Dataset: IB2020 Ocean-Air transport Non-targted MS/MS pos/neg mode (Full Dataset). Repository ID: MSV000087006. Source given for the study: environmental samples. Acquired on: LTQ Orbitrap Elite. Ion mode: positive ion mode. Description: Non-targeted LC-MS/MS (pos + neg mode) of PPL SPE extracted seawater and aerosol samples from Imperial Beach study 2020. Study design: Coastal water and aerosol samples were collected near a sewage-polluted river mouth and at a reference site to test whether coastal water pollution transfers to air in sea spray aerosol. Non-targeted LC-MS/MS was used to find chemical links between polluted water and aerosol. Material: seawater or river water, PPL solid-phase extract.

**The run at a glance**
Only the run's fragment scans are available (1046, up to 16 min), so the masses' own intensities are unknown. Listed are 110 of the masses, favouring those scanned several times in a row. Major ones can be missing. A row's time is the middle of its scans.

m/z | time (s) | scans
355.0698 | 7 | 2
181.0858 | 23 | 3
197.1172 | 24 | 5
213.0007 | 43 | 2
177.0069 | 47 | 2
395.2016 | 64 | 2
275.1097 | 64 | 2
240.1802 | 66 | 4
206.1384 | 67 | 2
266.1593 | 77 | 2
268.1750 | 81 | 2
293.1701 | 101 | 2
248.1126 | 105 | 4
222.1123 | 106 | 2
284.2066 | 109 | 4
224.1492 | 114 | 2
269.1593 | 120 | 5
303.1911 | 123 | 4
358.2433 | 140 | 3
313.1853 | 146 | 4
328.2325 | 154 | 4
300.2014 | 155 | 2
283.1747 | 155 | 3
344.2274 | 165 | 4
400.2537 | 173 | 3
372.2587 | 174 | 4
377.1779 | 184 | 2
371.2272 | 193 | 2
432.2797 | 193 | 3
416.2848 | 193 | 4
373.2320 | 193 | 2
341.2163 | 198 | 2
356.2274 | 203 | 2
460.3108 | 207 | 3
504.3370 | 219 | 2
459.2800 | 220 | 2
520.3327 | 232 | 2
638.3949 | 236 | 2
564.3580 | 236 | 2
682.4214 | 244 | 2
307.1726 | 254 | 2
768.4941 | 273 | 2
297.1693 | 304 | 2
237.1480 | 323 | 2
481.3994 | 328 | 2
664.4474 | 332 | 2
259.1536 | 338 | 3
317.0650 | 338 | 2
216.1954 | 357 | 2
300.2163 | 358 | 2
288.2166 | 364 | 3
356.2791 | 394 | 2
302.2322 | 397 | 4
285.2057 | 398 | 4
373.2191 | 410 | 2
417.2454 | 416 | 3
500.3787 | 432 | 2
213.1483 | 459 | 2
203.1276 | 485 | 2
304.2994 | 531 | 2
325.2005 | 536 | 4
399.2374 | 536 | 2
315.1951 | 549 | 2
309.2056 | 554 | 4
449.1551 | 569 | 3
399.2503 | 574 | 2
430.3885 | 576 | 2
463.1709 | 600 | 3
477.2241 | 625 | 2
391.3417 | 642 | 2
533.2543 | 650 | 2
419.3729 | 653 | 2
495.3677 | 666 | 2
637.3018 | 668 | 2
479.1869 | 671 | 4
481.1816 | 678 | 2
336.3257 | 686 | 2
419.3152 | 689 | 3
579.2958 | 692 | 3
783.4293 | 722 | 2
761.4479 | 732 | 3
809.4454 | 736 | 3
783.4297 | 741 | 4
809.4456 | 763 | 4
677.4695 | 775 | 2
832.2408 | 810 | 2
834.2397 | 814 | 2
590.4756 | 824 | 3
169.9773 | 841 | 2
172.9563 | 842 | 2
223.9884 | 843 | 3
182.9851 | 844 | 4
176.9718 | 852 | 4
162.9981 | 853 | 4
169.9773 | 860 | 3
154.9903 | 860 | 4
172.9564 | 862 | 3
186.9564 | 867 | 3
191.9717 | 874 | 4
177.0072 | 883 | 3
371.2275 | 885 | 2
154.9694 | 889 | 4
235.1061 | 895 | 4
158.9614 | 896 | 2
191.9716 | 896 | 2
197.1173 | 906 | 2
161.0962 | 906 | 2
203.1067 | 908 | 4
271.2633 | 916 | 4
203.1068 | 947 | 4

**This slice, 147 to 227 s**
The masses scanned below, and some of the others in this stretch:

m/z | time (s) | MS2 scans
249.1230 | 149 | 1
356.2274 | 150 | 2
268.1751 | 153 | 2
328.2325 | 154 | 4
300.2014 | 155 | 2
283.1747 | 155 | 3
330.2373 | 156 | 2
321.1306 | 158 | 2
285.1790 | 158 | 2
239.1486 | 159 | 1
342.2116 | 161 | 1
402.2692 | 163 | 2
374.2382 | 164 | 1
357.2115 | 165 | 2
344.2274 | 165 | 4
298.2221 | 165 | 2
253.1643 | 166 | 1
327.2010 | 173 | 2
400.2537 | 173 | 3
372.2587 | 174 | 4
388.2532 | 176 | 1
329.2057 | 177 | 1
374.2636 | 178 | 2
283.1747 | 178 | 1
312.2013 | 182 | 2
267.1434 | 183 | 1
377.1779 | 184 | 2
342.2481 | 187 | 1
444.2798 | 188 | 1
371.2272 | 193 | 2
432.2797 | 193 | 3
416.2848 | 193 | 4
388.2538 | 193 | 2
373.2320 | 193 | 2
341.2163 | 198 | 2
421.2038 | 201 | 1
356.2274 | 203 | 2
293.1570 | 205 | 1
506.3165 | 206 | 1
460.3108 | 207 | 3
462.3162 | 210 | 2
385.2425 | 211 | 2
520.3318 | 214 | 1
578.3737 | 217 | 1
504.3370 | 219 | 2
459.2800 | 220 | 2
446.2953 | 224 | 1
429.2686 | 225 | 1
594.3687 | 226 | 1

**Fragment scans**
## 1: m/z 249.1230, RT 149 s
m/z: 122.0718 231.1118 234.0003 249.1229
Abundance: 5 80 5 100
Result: Likely formula C13H16N2O3 ([M+H]+, ion C13H17N2O3+). Estimated probability 0.71.
Peak formulas, by exact mass: m/z 231.1118 C13H15N2O2+ (loss of H2O); m/z 249.1229 precursor
Ranked candidates for C13H16N2O3 [M+H]+: CC1=C(N2CC2)C(=O)C(CCO)=C(N2CC2)C1=O (7%); Cc1c(CO)c2c(n1C)C(=O)C=C(N(C)C)C2=O (7%); not listed (86%)

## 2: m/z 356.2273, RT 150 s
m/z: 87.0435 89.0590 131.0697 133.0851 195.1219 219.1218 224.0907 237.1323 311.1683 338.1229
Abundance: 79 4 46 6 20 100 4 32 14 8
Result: Likely formula C15H30O8 ([M+NH4]+, ion C15H34NO8+). Estimated probability 0.77.
Peak formulas, by exact mass: m/z 87.0435 C4H7O2+; m/z 89.0590 C4H9O2+; m/z 131.0697 C6H11O3+; m/z 133.0851 C6H13O3+; m/z 195.1219 C8H19O5+; m/z 237.1323 C10H21O6+; m/z 311.1683 C13H27O8+ (loss of C2H7N)
Ranked candidates for C15H30O8 [M+NH4]+: COCCOCCOCCOCCOCCOCCC(=O)OC (16%); not listed (84%)

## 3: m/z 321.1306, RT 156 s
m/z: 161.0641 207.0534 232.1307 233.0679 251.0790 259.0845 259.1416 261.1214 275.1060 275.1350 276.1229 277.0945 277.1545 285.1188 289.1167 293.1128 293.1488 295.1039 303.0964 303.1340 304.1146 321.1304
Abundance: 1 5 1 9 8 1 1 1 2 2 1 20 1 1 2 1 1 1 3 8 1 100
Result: Ion formula C12H26KO7+; adduct and structure open. This ion alone may not settle the call.

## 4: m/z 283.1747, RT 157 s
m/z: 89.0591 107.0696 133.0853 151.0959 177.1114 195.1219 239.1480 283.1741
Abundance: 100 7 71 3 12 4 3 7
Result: Level 2: Hexaethylene glycol | C12H26O7 | [M+H]+ | OCCOCCOCCOCCOCCOCCO. Class: Organic oxygen compounds / Organooxygen compounds.
Peak formulas, by exact mass: m/z 89.0591 C4H9O2+; m/z 133.0853 C6H13O3+; m/z 151.0959 C6H15O4+; m/z 177.1114 C8H17O4+; m/z 195.1219 C8H19O5+ (loss of C4H8O2); m/z 239.1480 C10H23O6+ (loss of C2H4O); m/z 283.1741 precursor

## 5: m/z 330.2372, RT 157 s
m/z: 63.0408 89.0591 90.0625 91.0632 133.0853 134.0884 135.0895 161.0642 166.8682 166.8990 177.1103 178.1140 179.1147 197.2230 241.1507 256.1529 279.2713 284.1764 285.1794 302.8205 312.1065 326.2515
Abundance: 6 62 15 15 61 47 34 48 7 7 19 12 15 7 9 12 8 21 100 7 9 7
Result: Neutral losses: C2H7N to 285.1794. Small ions: 133.0853 C6H13O3+, 89.0591 C4H9O2+. Commonly read as 133.0853 (polyethylene glycol unit), 89.0591 (polyethylene glycol unit), though other structures fit.

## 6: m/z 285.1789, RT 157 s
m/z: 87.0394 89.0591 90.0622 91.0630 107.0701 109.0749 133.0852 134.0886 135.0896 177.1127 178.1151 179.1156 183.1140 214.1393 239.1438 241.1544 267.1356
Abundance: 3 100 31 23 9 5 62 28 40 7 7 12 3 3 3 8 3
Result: Small ions: 133.0852 C6H13O3+, 107.0701 C4H11O3+, 89.0591 C4H9O2+. Commonly read as 133.0852 (polyethylene glycol unit), 89.0591 (polyethylene glycol unit), though other structures fit.

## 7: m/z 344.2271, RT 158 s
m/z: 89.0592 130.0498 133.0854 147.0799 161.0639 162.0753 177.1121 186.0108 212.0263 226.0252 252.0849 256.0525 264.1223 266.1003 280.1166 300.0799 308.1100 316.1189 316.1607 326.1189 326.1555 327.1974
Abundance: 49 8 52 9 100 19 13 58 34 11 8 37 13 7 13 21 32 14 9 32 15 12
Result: Best ion formula, uncertain: C14H34NO8+. A better scan would help confirm this.

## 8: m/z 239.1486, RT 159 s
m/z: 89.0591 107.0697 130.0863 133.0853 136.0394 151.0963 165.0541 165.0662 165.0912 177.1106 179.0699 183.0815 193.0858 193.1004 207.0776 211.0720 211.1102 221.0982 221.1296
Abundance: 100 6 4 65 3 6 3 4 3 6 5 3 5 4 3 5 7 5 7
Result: [M+H]+ of C10H22O6; a weak lead is pentaethylene glycol, OCCOCCOCCOCCOCCO or something close to it. A better scan would help confirm this. Estimated probability 0.60.
Peak formulas, by exact mass: m/z 89.0591 C4H9O2+; m/z 107.0697 C4H11O3+; m/z 133.0853 C6H13O3+; m/z 151.0963 C6H15O4+ (loss of C4H8O2); m/z 177.1106 C8H17O4+ (loss of C2H6O2)
Ranked candidates for C10H22O6 [M+H]+: pentaethylene glycol, OCCOCCOCCOCCOCCO (39%); not listed (61%)

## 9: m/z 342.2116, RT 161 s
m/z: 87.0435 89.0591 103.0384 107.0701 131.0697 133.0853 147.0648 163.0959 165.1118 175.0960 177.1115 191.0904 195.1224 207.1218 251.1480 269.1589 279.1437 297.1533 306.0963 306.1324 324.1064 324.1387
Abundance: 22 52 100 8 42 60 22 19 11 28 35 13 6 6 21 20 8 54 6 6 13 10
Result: [M+NH4]+ of C14H28O8; a weak lead is CCOC(=O)COCCOCCOCCOCCOCCO or something close to it. Estimated probability 0.51.
Peak formulas, by exact mass: m/z 87.0435 C4H7O2+; m/z 89.0591 C4H9O2+; m/z 103.0384 C4H7O3+; m/z 107.0701 C4H11O3+; m/z 131.0697 C6H11O3+; m/z 133.0853 C6H13O3+; m/z 147.0648 C6H11O4+; m/z 163.0959 C7H15O4+; m/z 165.1118 C7H17O4+; m/z 175.0960 C8H15O4+; m/z 177.1115 C8H17O4+; m/z 195.1224 C8H19O5+; m/z 207.1218 C9H19O5+; m/z 251.1480 C11H23O6+ (loss of C3H9NO2); m/z 269.1589 C11H25O7+ (loss of C3H7NO); m/z 297.1533 C12H25O8+ (loss of C2H7N)
Ranked candidates for C14H28O8 [M+NH4]+: CCOC(=O)COCCOCCOCCOCCOCCO (42%); not listed (58%)

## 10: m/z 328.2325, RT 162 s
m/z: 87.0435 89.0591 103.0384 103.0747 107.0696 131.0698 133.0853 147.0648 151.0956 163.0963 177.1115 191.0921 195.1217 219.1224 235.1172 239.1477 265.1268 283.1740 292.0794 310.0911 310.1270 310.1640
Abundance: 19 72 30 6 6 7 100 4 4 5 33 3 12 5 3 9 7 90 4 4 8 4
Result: Tentatively CCOCCOCCOCCOCCOCCOCCO (C14H30O7, [M+NH4]+). Estimated probability 0.59. Class: Organooxygen compounds.
Peak formulas, by exact mass: m/z 87.0435 C4H7O2+; m/z 89.0591 C4H9O2+; m/z 103.0384 C4H7O3+; m/z 103.0747 C5H11O2+; m/z 107.0696 C4H11O3+; m/z 131.0698 C6H11O3+; m/z 133.0853 C6H13O3+; m/z 151.0956 C6H15O4+; m/z 163.0963 C7H15O4+; m/z 177.1115 C8H17O4+; m/z 195.1217 C8H19O5+; m/z 239.1477 C10H23O6+ (loss of C4H11NO); m/z 283.1740 C12H27O7+ (loss of C2H7N)
Ranked candidates for C14H30O7 [M+NH4]+: CCOCCOCCOCCOCCOCCOCCO (59%); not listed (41%)

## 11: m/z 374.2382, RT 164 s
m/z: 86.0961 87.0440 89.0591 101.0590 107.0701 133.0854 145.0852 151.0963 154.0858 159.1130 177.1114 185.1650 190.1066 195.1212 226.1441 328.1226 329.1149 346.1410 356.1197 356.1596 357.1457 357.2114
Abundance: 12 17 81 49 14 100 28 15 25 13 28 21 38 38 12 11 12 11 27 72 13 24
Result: Ion formula C15H36NO9+; adduct and structure open. Estimated probability 0.99. Class: Glycerolipids.
Peak formulas, by exact mass: m/z 87.0440 C4H7O2+; m/z 89.0591 C4H9O2+; m/z 101.0590 C5H9O2+; m/z 107.0701 C4H11O3+; m/z 133.0854 C6H13O3+; m/z 145.0852 C7H13O3+; m/z 151.0963 C6H15O4+; m/z 154.0858 C8H12NO2+; m/z 177.1114 C8H17O4+; m/z 190.1066 C8H16NO4+; m/z 195.1212 C8H19O5+; m/z 357.2114 C15H33O9+ (loss of NH3)

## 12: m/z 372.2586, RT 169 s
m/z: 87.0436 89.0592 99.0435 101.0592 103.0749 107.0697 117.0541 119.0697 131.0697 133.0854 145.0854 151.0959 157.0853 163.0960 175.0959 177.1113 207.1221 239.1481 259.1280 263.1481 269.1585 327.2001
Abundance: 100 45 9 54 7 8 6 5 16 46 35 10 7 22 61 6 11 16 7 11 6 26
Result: Best ion formula, uncertain: C16H38NO8+. Estimated probability 0.60.
Peak formulas, by exact mass: m/z 87.0436 C4H7O2+; m/z 89.0592 C4H9O2+; m/z 99.0435 C5H7O2+; m/z 101.0592 C5H9O2+; m/z 103.0749 C5H11O2+; m/z 107.0697 C4H11O3+; m/z 117.0541 C5H9O3+; m/z 119.0697 C5H11O3+; m/z 131.0697 C6H11O3+; m/z 133.0854 C6H13O3+; m/z 145.0854 C7H13O3+; m/z 151.0959 C6H15O4+; m/z 157.0853 C8H13O3+; m/z 163.0960 C7H15O4+; m/z 175.0959 C8H15O4+; m/z 177.1113 C8H17O4+; m/z 239.1481 C10H23O6+; m/z 269.1585 C11H25O7+; m/z 327.2001 C14H31O8+ (loss of C2H7N)
Ranked candidates for C16H34O8 [M+NH4]+: CCOC(COCCOCCOCCOCCOCCO)OCC (in silico) (10%); not listed (90%)

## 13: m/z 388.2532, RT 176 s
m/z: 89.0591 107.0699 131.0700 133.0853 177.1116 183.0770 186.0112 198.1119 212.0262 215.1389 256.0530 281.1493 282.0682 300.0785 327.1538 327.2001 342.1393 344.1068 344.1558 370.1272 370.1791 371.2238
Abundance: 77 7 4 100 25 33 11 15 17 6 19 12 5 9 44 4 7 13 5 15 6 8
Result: [M+NH4]+ of C16H34O9, probably Octaethylene glycol, OCCOCCOCCOCCOCCOCCOCCOCCO. Estimated probability 0.83.
Peak formulas, by exact mass: m/z 89.0591 C4H9O2+; m/z 107.0699 C4H11O3+; m/z 133.0853 C6H13O3+; m/z 177.1116 C8H17O4+; m/z 198.1119 C10H16NO3+
Ranked candidates for C16H34O9 [M+NH4]+: Octaethylene glycol, OCCOCCOCCOCCOCCOCCOCCOCCO (83%); not listed (17%)

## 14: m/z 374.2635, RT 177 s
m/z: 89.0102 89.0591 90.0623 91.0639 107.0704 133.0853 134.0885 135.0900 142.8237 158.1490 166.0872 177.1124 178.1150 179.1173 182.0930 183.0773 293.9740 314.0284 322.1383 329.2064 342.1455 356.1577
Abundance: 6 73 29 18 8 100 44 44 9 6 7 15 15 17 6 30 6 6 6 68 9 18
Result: Small ions: 133.0853 C6H13O3+, 89.0591 C4H9O2+. Commonly read as 133.0853 (polyethylene glycol unit), 89.0591 (polyethylene glycol unit), though other structures fit.

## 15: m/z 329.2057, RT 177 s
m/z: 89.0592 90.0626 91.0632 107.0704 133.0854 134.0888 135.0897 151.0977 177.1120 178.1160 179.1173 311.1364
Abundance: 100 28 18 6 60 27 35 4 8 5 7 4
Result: Small ions: 133.0854 C6H13O3+, 89.0592 C4H9O2+. Commonly read as 133.0854 (polyethylene glycol unit), 89.0592 (polyethylene glycol unit), though other structures fit.

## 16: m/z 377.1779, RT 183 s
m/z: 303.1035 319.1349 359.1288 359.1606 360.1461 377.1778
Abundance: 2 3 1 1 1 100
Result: Likely formula C15H30O9 ([M+Na]+, ion C15H30NaO9+). This ion alone may not settle the call. Estimated probability 0.72.
Peak formulas, by exact mass: m/z 303.1035 C11H20NaO8+ (loss of C4H10O); m/z 319.1349 C12H24NaO8+ (loss of C3H6O); m/z 377.1778 precursor

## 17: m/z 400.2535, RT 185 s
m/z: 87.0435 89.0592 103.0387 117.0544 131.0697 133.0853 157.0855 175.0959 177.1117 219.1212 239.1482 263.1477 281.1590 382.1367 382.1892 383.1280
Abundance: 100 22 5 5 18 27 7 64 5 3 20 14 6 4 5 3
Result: Likely formula C17H34O9 ([M+NH4]+, ion C17H38NO9+). Estimated probability 0.80.
Peak formulas, by exact mass: m/z 87.0435 C4H7O2+; m/z 89.0592 C4H9O2+; m/z 103.0387 C4H7O3+; m/z 117.0544 C5H9O3+; m/z 131.0697 C6H11O3+; m/z 133.0853 C6H13O3+; m/z 157.0855 C8H13O3+; m/z 175.0959 C8H15O4+; m/z 177.1117 C8H17O4+; m/z 239.1482 C10H23O6+; m/z 281.1590 C12H25O7+

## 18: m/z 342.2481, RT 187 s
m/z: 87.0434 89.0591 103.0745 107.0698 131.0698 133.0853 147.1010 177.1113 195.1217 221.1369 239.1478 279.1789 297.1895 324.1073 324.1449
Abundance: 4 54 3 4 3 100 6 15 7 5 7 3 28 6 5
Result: Likely formula C15H32O7 ([M+NH4]+, ion C15H36NO7+). Estimated probability 0.78.
Peak formulas, by exact mass: m/z 89.0591 C4H9O2+; m/z 107.0698 C4H11O3+; m/z 133.0853 C6H13O3+; m/z 147.1010 C7H15O3+; m/z 177.1113 C8H17O4+; m/z 195.1217 C8H19O5+; m/z 239.1478 C10H23O6+; m/z 297.1895 C13H29O7+ (loss of C2H7N)

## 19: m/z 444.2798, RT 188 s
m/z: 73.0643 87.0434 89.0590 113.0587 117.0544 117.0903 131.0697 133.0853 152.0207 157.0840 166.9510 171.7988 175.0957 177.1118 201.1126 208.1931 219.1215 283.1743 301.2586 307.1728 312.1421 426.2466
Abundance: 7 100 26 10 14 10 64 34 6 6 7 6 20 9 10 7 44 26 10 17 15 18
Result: Likely formula C19H38O10 ([M+NH4]+, ion C19H42NO10+). Estimated probability 0.89.
Peak formulas, by exact mass: m/z 73.0643 C4H9O+; m/z 87.0434 C4H7O2+; m/z 89.0590 C4H9O2+; m/z 113.0587 C6H9O2+; m/z 117.0544 C5H9O3+; m/z 117.0903 C6H13O2+; m/z 131.0697 C6H11O3+; m/z 133.0853 C6H13O3+; m/z 175.0957 C8H15O4+; m/z 177.1118 C8H17O4+; m/z 219.1215 C10H19O5+; m/z 283.1743 C12H27O7+

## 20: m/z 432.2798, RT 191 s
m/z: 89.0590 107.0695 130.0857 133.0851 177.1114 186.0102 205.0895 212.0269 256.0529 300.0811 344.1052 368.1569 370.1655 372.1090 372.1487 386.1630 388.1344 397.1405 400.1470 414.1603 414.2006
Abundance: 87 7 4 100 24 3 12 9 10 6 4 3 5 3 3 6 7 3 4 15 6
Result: [M+NH4]+ of C18H38O10, probably Nonaethylene glycol, OCCOCCOCCOCCOCCOCCOCCOCCOCCO. Estimated probability 0.74. Class: Organooxygen compounds.
Peak formulas, by exact mass: m/z 89.0590 C4H9O2+; m/z 107.0695 C4H11O3+; m/z 133.0851 C6H13O3+; m/z 177.1114 C8H17O4+
Ranked candidates for C18H38O10 [M+NH4]+: Nonaethylene glycol, OCCOCCOCCOCCOCCOCCOCCOCCOCCO (74%); not listed (26%)

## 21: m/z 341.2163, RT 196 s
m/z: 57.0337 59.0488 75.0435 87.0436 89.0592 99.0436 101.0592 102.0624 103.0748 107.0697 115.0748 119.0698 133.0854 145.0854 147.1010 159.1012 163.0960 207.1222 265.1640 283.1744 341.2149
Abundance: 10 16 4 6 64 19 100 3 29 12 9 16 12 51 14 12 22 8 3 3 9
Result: Likely formula C15H32O8 ([M+H]+, ion C15H33O8+). Estimated probability 0.99.
Peak formulas, by exact mass: m/z 57.0337 C3H5O+; m/z 59.0488 C3H7O+; m/z 87.0436 C4H7O2+; m/z 89.0592 C4H9O2+; m/z 99.0436 C5H7O2+; m/z 101.0592 C5H9O2+; m/z 103.0748 C5H11O2+; m/z 107.0697 C4H11O3+; m/z 115.0748 C6H11O2+; m/z 119.0698 C5H11O3+; m/z 133.0854 C6H13O3+; m/z 145.0854 C7H13O3+; m/z 147.1010 C7H15O3+; m/z 159.1012 C8H15O3+; m/z 163.0960 C7H15O4+; m/z 207.1222 C9H19O5+; m/z 341.2149 precursor

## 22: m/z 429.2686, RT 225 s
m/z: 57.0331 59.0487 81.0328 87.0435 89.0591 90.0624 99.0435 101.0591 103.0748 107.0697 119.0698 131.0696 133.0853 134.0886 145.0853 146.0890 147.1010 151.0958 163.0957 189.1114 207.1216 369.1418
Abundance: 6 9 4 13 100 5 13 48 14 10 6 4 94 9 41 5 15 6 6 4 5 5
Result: Likely formula C19H40O10 ([M+H]+, ion C19H41O10+). Estimated probability 0.99.
Peak formulas, by exact mass: m/z 57.0331 C3H5O+; m/z 59.0487 C3H7O+; m/z 87.0435 C4H7O2+; m/z 89.0591 C4H9O2+; m/z 99.0435 C5H7O2+; m/z 101.0591 C5H9O2+; m/z 103.0748 C5H11O2+; m/z 107.0697 C4H11O3+; m/z 119.0698 C5H11O3+; m/z 133.0853 C6H13O3+; m/z 145.0853 C7H13O3+; m/z 147.1010 C7H15O3+; m/z 151.0958 C6H15O4+; m/z 163.0957 C7H15O4+; m/z 207.1216 C9H19O5+
Ranked candidates for C19H40O10 [M+H]+: nonaethylene glycol monomethyl ether, COCCOCCOCCOCCOCCOCCOCCOCCOCCO (11%); not listed (89%)

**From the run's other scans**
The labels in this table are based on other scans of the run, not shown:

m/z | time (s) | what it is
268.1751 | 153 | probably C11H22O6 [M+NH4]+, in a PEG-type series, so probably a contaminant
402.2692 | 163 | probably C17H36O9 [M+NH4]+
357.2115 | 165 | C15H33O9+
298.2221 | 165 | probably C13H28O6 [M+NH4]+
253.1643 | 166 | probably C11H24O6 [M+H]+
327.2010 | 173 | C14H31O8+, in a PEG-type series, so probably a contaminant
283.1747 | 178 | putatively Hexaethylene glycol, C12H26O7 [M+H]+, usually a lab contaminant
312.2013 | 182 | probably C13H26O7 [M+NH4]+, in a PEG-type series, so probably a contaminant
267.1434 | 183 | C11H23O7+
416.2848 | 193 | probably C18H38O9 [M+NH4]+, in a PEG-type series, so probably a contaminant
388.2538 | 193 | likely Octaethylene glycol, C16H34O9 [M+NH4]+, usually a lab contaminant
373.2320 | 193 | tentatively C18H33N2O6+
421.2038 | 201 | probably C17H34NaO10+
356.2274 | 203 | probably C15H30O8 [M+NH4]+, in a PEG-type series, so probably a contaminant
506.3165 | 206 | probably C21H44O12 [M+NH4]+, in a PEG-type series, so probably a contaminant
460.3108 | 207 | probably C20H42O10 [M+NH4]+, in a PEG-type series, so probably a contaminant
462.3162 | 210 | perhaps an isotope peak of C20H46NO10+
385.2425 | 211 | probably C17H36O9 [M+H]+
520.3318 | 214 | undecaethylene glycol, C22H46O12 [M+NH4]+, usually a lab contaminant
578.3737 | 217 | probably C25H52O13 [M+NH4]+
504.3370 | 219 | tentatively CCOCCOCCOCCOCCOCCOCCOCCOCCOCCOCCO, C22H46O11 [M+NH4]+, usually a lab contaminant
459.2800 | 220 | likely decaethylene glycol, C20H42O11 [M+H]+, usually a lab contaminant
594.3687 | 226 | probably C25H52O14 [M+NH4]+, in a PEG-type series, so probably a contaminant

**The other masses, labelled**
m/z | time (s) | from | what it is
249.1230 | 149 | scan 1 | probably C13H16N2O3 [M+H]+
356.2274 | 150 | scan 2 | probably C15H30O8 [M+NH4]+, in a PEG-type series, so probably a contaminant
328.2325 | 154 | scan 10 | tentatively CCOCCOCCOCCOCCOCCOCCO, C14H30O7 [M+NH4]+, usually a lab contaminant
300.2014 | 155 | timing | probably [M+NH4]+ of the molecule that gives 283.1747 (putatively Hexaethylene glycol), usually a lab contaminant
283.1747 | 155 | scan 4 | putatively Hexaethylene glycol, C12H26O7 [M+H]+, usually a lab contaminant
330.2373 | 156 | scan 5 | unknown
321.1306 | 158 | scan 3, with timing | probably [M+K]+ of the molecule that gives 283.1747 (putatively Hexaethylene glycol), usually a lab contaminant
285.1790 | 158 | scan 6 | unknown
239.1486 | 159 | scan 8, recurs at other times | tentatively pentaethylene glycol or an isomer, C10H22O6 [M+H]+, usually a lab contaminant (perhaps background, or a peak's tail)
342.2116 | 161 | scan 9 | tentatively CCOC(=O)COCCOCCOCCOCCOCCO or an isomer, C14H28O8 [M+NH4]+, usually a lab contaminant
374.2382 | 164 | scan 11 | C15H36NO9+
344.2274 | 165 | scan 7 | tentatively C14H34NO8+, in a PEG-type series, so probably a contaminant
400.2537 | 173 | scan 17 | probably C17H34O9 [M+NH4]+, in a PEG-type series, so probably a contaminant
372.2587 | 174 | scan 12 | tentatively C16H38NO8+, in a PEG-type series, so probably a contaminant
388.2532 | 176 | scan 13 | likely Octaethylene glycol, C16H34O9 [M+NH4]+, usually a lab contaminant
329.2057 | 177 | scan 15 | unknown
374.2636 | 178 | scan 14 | unknown
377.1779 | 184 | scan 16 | probably C15H30O9 [M+Na]+
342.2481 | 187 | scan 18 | probably C15H32O7 [M+NH4]+
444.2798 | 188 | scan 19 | probably C19H38O10 [M+NH4]+, in a PEG-type series, so probably a contaminant
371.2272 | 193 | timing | probably [M+H]+ of the molecule that gives 388.2538 (likely Octaethylene glycol), usually a lab contaminant
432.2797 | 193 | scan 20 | likely Nonaethylene glycol, C18H38O10 [M+NH4]+, usually a lab contaminant
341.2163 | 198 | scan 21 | probably C15H32O8 [M+H]+
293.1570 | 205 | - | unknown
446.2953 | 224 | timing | probably [M+NH4]+ of the molecule that gives 429.2686 (C19H40O10)
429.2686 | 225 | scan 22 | probably C19H40O10 [M+H]+

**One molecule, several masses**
- At 155 s, 3 masses probably come from one molecule, putatively Hexaethylene glycol (C12H26O7), usually a lab contaminant: 283.1747 [M+H]+, 300.2014 [M+NH4]+ and 321.1306 [M+K]+.
- At 193 s, 2 masses probably come from one molecule, likely Octaethylene glycol (C16H34O9), usually a lab contaminant: 388.2538 [M+NH4]+ and 371.2272 [M+H]+.
- At 225 s, 2 masses probably come from one molecule, C19H40O10: 429.2686 [M+H]+ and 446.2953 [M+NH4]+.